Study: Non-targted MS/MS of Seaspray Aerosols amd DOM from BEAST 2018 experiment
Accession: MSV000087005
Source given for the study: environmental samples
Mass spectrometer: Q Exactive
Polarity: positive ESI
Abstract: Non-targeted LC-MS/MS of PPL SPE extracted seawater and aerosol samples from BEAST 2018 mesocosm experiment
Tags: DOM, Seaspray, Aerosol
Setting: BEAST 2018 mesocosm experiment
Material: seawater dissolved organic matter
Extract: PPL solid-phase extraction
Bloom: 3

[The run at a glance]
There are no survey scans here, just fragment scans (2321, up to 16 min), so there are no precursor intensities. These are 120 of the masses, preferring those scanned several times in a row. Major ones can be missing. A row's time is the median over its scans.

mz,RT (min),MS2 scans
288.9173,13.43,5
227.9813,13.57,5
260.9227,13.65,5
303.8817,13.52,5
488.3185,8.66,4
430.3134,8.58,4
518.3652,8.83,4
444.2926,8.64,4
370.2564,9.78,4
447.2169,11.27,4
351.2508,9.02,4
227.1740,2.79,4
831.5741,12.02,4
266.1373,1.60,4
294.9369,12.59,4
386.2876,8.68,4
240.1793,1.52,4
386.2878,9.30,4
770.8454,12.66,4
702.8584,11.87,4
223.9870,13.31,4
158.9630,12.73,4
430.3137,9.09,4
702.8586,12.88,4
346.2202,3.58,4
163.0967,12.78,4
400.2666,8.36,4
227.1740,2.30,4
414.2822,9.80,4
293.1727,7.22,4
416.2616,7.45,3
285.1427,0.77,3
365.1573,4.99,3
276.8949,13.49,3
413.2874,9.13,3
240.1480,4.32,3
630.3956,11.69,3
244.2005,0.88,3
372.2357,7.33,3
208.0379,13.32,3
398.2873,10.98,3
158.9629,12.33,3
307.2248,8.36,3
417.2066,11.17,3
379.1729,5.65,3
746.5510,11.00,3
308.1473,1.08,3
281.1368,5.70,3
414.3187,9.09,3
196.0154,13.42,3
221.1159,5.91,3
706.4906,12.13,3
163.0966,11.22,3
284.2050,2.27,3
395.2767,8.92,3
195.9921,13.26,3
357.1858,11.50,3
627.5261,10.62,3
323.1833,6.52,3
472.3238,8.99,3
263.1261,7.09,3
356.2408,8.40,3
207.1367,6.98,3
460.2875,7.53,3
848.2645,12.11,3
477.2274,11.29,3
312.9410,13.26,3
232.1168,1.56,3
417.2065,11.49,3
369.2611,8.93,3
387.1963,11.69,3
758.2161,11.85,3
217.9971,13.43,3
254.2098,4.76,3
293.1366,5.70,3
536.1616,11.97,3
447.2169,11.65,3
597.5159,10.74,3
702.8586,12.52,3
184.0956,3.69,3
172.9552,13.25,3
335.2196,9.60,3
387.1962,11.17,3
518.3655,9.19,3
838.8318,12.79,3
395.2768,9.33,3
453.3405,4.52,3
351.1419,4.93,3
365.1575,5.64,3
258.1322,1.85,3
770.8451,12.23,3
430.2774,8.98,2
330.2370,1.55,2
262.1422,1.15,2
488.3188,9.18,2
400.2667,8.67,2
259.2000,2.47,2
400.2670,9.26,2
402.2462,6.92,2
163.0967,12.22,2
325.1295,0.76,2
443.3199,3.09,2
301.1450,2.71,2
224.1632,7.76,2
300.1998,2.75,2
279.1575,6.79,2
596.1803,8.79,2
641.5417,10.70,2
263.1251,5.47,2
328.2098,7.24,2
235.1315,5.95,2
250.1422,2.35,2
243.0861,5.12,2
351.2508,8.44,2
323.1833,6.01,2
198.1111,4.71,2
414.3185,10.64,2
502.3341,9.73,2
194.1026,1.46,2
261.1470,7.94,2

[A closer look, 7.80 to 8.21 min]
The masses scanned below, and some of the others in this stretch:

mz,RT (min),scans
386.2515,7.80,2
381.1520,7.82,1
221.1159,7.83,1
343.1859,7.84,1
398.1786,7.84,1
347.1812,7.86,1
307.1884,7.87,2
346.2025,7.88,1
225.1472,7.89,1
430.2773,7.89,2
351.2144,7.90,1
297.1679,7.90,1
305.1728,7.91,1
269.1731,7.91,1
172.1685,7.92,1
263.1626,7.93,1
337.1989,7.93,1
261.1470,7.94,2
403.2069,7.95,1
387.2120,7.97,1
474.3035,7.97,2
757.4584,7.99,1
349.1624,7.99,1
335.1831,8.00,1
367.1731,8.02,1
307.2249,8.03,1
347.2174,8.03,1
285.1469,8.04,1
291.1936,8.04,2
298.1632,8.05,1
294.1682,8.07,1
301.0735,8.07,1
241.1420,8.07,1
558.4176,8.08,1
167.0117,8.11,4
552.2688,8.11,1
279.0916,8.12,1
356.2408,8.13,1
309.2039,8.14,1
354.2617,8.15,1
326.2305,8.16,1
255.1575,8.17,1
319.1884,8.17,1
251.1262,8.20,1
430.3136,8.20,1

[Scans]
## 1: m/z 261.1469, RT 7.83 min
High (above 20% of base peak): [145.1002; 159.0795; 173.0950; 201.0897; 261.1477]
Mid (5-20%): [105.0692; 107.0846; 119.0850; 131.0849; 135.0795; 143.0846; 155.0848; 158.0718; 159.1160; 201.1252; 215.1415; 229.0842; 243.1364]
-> Fragment formulas: 201.0897 C13H13O2+, 173.0950 C12H13O+, 145.1002 C11H13+. The ion is C16H21O3+.

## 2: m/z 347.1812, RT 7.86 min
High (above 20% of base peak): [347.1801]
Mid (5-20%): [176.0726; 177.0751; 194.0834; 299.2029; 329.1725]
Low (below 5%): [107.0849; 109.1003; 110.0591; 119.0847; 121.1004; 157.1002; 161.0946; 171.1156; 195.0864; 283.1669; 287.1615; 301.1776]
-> Neutral losses: C2H4O2 to 287.1615. Best ion formula, uncertain: C18H28NaO5+. This ion alone may not settle the call.

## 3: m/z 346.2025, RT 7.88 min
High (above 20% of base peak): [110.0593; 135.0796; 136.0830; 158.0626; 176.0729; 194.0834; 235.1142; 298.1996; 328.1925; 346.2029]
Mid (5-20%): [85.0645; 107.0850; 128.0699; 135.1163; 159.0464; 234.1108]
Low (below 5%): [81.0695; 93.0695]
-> Neutral losses: H2O to 328.1925, CH4S to 298.1996. Best ion formula, uncertain: C17H32NO4S+. This scan alone may not settle the call.

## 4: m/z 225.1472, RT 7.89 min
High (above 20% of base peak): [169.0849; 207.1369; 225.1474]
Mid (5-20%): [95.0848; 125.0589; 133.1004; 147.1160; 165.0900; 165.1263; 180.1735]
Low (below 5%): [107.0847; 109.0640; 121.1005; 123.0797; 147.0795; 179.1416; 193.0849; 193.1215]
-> Peaks explained: 207.1369 C13H19O2+, 169.0849 C9H13O3+, 165.1263 C11H17O+, 165.0900 C10H13O2+, 147.1160 C11H15+, 125.0589 C7H9O2+. Likely formula C13H20O3 ([M+H]+, ion C13H21O3+).

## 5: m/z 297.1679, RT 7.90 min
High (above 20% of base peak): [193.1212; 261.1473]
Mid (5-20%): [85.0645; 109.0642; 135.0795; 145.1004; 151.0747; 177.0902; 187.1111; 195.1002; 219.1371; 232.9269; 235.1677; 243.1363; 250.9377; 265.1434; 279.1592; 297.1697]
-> Neutral losses: 2 H2O to 261.1473, 3 H2O to 243.1363. Likely formula C16H24O5 ([M+H]+, ion C16H25O5+).

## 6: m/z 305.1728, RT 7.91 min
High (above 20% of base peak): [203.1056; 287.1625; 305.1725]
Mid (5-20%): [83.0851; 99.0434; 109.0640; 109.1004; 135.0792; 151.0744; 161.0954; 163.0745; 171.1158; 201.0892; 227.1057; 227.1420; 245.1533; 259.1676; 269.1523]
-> The ion is C18H25O4+.

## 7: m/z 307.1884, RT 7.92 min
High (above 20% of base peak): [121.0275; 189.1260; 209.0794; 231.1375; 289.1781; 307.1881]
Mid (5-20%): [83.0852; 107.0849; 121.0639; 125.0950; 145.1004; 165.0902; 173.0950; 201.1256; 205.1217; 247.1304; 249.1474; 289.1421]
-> The ion is C18H27O4+.

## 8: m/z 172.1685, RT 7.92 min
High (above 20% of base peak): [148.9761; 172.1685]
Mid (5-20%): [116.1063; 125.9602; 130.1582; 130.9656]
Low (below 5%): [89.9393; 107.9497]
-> Neutral losses: C2H2O to 130.1582, C4H8 to 116.1063. Fragments: 130.1582 C8H20N+, 116.1063 C6H14NO+. The ion is C10H22NO+.

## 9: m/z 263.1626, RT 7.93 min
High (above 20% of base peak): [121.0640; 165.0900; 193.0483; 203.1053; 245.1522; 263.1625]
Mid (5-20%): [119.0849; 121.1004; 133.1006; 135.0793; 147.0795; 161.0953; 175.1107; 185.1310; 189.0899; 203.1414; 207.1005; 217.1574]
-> Fragment formulas: 245.1522 C16H21O2+, 165.0900 C10H13O2+. The ion is C16H23O3+.

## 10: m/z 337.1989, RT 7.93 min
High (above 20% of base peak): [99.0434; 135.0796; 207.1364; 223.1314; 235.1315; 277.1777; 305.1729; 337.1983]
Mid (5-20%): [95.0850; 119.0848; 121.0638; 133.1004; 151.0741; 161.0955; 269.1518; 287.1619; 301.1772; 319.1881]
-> The ion is C19H29O5+.

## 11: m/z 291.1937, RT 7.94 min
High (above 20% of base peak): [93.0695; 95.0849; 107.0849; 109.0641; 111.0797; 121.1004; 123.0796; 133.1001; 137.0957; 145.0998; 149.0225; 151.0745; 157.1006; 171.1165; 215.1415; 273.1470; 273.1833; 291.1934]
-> Peaks explained: 273.1833 C18H25O2+, 149.0225 C8H5O3+, 145.0998 C11H13+. The ion is C18H27O3+.

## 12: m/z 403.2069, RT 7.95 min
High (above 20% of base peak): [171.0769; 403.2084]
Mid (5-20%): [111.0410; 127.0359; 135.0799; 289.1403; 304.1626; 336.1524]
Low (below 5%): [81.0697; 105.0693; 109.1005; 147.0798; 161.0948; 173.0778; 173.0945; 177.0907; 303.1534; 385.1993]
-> Fragments with one fitting formula: 173.0945 C12H13O+, 135.0799 C9H11O+, 109.1005 C8H13+, 105.0693 C8H9+, 81.0697 C6H9+.

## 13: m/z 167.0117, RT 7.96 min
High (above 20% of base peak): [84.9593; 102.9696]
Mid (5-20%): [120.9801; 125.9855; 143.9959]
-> Likely inorganic or metal-containing ion.

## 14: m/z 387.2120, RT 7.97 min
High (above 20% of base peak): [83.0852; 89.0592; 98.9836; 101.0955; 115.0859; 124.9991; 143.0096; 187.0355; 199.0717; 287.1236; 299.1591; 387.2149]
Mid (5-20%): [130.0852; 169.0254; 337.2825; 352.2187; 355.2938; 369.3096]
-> Likely formula C16H35O8P ([M+H]+, ion C16H36O8P+). Likely class: Organic phosphoric acids and derivatives.
Chance of each structure for C16H35O8P [M+H]+:
CCCCOCCOP(=O)(OCCOCCO)OCCOCCCC (in silico) 0.21
something else 0.79

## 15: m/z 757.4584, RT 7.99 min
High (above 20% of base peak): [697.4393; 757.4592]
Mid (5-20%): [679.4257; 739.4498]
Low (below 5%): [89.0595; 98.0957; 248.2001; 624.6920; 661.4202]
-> Neutral losses: C2H4O2 to 697.4393. Likely formula C42H64N2O10 ([M+H]+, ion C42H65N2O10+).
Chance of each structure for C42H64N2O10 [M+H]+:
CNCCNCC1(O)C2OC(=O)C=C2C2C(CC3(O)C2(C)CCC2C3(O)CC3CC(C(C)C4CCCC4)CCC4C(O)CCC2(C=O)C34OC(C)=O)C1O (in silico) 0.05
CNCCNCC1(O)C2OC(=O)C=C2C2C(CC3(OC(C)=O)C2(C)CCC2C3(O)CC3CC(C(C)C4CCCC4)CCC4C(O)CCC2(C=O)C34O)C1O (in silico) 0.03
CNCCNCC1(O)C2OC(=O)C=C2C2C(CC3(O)C2(C)CCC2C3(O)CC3CC(C(C)C4CCCC4)CCC4C(OC(C)=O)CCC2(C=O)C34O)C1O (in silico) 0.03
something else 0.89

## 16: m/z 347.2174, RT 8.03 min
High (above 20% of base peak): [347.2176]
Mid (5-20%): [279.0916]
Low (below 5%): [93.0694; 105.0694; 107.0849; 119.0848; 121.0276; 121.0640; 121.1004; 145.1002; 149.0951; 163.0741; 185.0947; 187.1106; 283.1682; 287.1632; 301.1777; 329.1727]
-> Fragments with one fitting formula: 149.0951 C10H13O+, 121.1004 C9H13+, 119.0848 C9H11+, 107.0849 C8H11+, 105.0694 C8H9+.

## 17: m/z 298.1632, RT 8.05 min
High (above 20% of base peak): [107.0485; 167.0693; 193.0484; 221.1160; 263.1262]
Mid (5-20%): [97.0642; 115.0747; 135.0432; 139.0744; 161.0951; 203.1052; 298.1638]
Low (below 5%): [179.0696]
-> Likely formula C15H20O5 ([M+NH4]+, ion C15H24NO5+).

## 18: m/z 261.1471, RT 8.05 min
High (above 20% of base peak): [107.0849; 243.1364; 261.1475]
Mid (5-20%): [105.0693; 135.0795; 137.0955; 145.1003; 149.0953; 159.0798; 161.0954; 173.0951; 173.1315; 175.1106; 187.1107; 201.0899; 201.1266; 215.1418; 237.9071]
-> Comes out with scan 5, and the two masses fit one molecule, C16H24O5, as [M+H]+ there and [M+H-2H2O]+ here. So this ion is probably C16H21O3+.

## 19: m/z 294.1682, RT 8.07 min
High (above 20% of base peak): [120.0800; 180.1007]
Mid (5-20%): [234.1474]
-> Fragments: 234.1474 C14H20NO2+, 180.1007 C10H14NO2+, 120.0800 C8H10N+. The ion is C16H24NO4+. Likely class: Carboxylic acids and derivatives.

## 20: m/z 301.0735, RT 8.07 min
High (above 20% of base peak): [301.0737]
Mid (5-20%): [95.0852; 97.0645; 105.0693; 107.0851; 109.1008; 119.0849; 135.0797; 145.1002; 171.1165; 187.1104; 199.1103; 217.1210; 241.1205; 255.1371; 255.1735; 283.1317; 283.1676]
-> Best ion formula, uncertain: C18H15NaOP+. This ion alone may not settle the call.

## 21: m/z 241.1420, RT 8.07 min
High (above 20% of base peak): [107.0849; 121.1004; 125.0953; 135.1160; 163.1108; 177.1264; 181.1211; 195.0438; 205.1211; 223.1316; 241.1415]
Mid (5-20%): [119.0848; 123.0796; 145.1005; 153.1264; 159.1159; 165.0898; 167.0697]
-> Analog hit: 12-hydroxyjasmonic acid | O=C(O)CC1CCC(=O)C1CC=CCCO | [M+H]+ | delta +14.0157 | +CH2. 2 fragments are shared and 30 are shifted. That gives C13H20O4 ([M+H]+). Treat the relationship as a lead only.

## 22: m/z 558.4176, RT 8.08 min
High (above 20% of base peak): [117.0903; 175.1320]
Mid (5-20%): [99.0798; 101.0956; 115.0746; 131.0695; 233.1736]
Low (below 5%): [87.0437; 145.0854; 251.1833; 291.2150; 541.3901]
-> [M+NH4]+ of C27H56O10; best candidate, uncertain: PPG (9), CC(O)COC(C)COC(C)COC(C)COC(C)COC(C)COC(C)COC(C)COC(C)CO. Likely class: Organooxygen compounds.
Chance of each structure for C27H56O10 [M+NH4]+:
PPG (9), CC(O)COC(C)COC(C)COC(C)COC(C)COC(C)COC(C)COC(C)COC(C)CO 0.66
something else 0.34

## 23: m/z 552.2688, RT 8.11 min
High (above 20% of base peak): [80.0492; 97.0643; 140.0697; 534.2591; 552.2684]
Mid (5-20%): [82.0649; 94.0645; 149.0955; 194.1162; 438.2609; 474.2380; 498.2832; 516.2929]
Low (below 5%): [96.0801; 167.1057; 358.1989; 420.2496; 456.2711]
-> Neutral losses: H2O to 534.2591, HCl to 516.2929. Fragments with one fitting formula: 149.0955 C10H13O+, 140.0697 C7H10NO2+, 97.0643 C6H9O+, 82.0649 C5H8N+, 80.0492 C5H6N+. Tentative formulas, best first: C29H43ClNO7+, score 0.13.

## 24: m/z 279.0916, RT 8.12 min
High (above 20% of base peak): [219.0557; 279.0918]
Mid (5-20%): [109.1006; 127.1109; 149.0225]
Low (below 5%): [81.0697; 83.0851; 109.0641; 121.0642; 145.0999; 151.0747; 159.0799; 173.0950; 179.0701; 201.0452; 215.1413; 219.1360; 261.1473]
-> Best ion formula, uncertain: C18H16OP+. This scan alone may not settle the call.

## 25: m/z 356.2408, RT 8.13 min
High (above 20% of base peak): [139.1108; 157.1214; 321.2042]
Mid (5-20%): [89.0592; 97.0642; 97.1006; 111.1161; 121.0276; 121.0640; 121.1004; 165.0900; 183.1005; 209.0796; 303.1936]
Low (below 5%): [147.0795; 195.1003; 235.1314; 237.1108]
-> Likely formula C19H30O5 ([M+NH4]+, ion C19H34NO5+). Likely class: Organooxygen compounds.

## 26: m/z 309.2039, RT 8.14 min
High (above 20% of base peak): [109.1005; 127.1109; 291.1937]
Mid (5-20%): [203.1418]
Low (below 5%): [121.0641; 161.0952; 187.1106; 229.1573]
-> Fragments: 291.1937 C18H27O3+, 127.1109 C8H15O+, 109.1005 C8H13+. The ion is C18H29O4+.

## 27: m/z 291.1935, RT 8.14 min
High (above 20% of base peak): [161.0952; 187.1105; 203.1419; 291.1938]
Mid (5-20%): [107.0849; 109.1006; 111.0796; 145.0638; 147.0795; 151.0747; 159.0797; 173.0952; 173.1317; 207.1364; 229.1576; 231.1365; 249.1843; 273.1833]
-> Peaks explained: 203.1419 C14H19O+, 187.1105 C13H15O+, 161.0952 C11H13O+, 147.0795 C10H11O+. The ion is C18H27O3+.

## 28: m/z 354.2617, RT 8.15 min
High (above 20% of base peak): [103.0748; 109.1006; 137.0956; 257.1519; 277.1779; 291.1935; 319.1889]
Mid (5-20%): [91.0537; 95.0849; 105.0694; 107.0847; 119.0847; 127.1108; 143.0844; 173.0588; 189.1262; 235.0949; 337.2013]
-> Likely formula C20H32O4 ([M+NH4]+, ion C20H36NO4+).

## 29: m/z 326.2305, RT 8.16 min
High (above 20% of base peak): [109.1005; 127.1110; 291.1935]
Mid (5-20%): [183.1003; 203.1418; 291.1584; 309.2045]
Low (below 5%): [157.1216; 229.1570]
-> Fragments: 291.1935 C18H27O3+, 127.1110 C8H15O+. The ion is C18H32NO4+.

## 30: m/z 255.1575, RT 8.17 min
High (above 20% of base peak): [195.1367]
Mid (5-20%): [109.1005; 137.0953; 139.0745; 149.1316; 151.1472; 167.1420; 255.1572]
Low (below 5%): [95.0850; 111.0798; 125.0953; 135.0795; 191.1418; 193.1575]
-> The ion is C14H23O4+.

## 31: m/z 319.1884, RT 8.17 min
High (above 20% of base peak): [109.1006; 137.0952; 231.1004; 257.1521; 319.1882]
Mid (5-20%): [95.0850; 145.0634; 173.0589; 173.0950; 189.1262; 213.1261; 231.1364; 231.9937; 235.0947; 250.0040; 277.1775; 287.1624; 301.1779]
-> The ion is C19H27O4+.

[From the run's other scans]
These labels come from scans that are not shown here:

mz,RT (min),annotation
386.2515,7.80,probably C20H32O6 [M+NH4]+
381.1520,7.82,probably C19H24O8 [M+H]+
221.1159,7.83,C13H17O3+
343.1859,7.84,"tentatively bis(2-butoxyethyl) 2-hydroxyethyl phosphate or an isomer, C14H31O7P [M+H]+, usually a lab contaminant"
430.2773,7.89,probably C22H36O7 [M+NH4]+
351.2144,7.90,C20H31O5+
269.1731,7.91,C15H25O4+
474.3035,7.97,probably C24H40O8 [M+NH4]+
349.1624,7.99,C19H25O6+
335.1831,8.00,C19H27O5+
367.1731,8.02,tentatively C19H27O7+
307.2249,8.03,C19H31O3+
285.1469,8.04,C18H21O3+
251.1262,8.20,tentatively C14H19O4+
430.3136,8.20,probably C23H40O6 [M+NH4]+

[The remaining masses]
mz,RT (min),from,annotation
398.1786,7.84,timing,probably [M+NH4]+ of the molecule that gives 381.1520 (C19H24O8)
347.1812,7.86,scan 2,tentatively C18H28NaO5+
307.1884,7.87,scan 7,C18H27O4+
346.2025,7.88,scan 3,tentatively C17H32NO4S+
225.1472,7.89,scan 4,probably C13H20O3 [M+H]+
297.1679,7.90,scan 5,probably C16H24O5 [M+H]+
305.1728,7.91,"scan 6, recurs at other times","C18H25O4+ (perhaps background, or a peak's tail)"
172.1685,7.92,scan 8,probably C10H22NO+
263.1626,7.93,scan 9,C16H23O3+
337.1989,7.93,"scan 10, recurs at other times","C19H29O5+ (perhaps background, or a peak's tail)"
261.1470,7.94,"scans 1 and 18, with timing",probably [M+H-2H2O]+ of the molecule that gives 297.1679 (C16H24O5)
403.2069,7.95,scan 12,unassigned
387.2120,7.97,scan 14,probably C16H35O8P [M+H]+
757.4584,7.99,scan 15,probably C42H64N2O10 [M+H]+
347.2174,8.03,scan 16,unassigned
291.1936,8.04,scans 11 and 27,C18H27O3+
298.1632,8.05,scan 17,probably C15H20O5 [M+NH4]+
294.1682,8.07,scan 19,C16H24NO4+
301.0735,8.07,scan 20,tentatively C18H15NaOP+
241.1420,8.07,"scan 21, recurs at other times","probably C13H20O4 [M+H]+ (perhaps background, or a peak's tail)"
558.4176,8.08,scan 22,"tentatively PPG (9), C27H56O10 [M+NH4]+, usually a lab contaminant"
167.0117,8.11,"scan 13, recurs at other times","probably an inorganic or metal-containing ion (perhaps background, or a peak's tail)"
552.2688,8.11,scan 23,unassigned
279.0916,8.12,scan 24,tentatively C18H16OP+
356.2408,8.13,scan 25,"probably C19H30O5 [M+NH4]+, in a PEG-type series, so probably a contaminant"
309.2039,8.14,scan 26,C18H29O4+
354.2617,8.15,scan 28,probably C20H32O4 [M+NH4]+
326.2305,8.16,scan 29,C18H32NO4+
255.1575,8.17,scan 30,C14H23O4+
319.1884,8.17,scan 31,C19H27O4+

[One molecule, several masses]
- At 7.82 min, 2 masses probably come from one molecule, C19H24O8: 381.1520 [M+H]+ and 398.1786 [M+NH4]+.
- At 7.90 min, 2 masses probably come from one molecule, C16H24O5: 297.1679 [M+H]+ and 261.1470 [M+H-2H2O]+.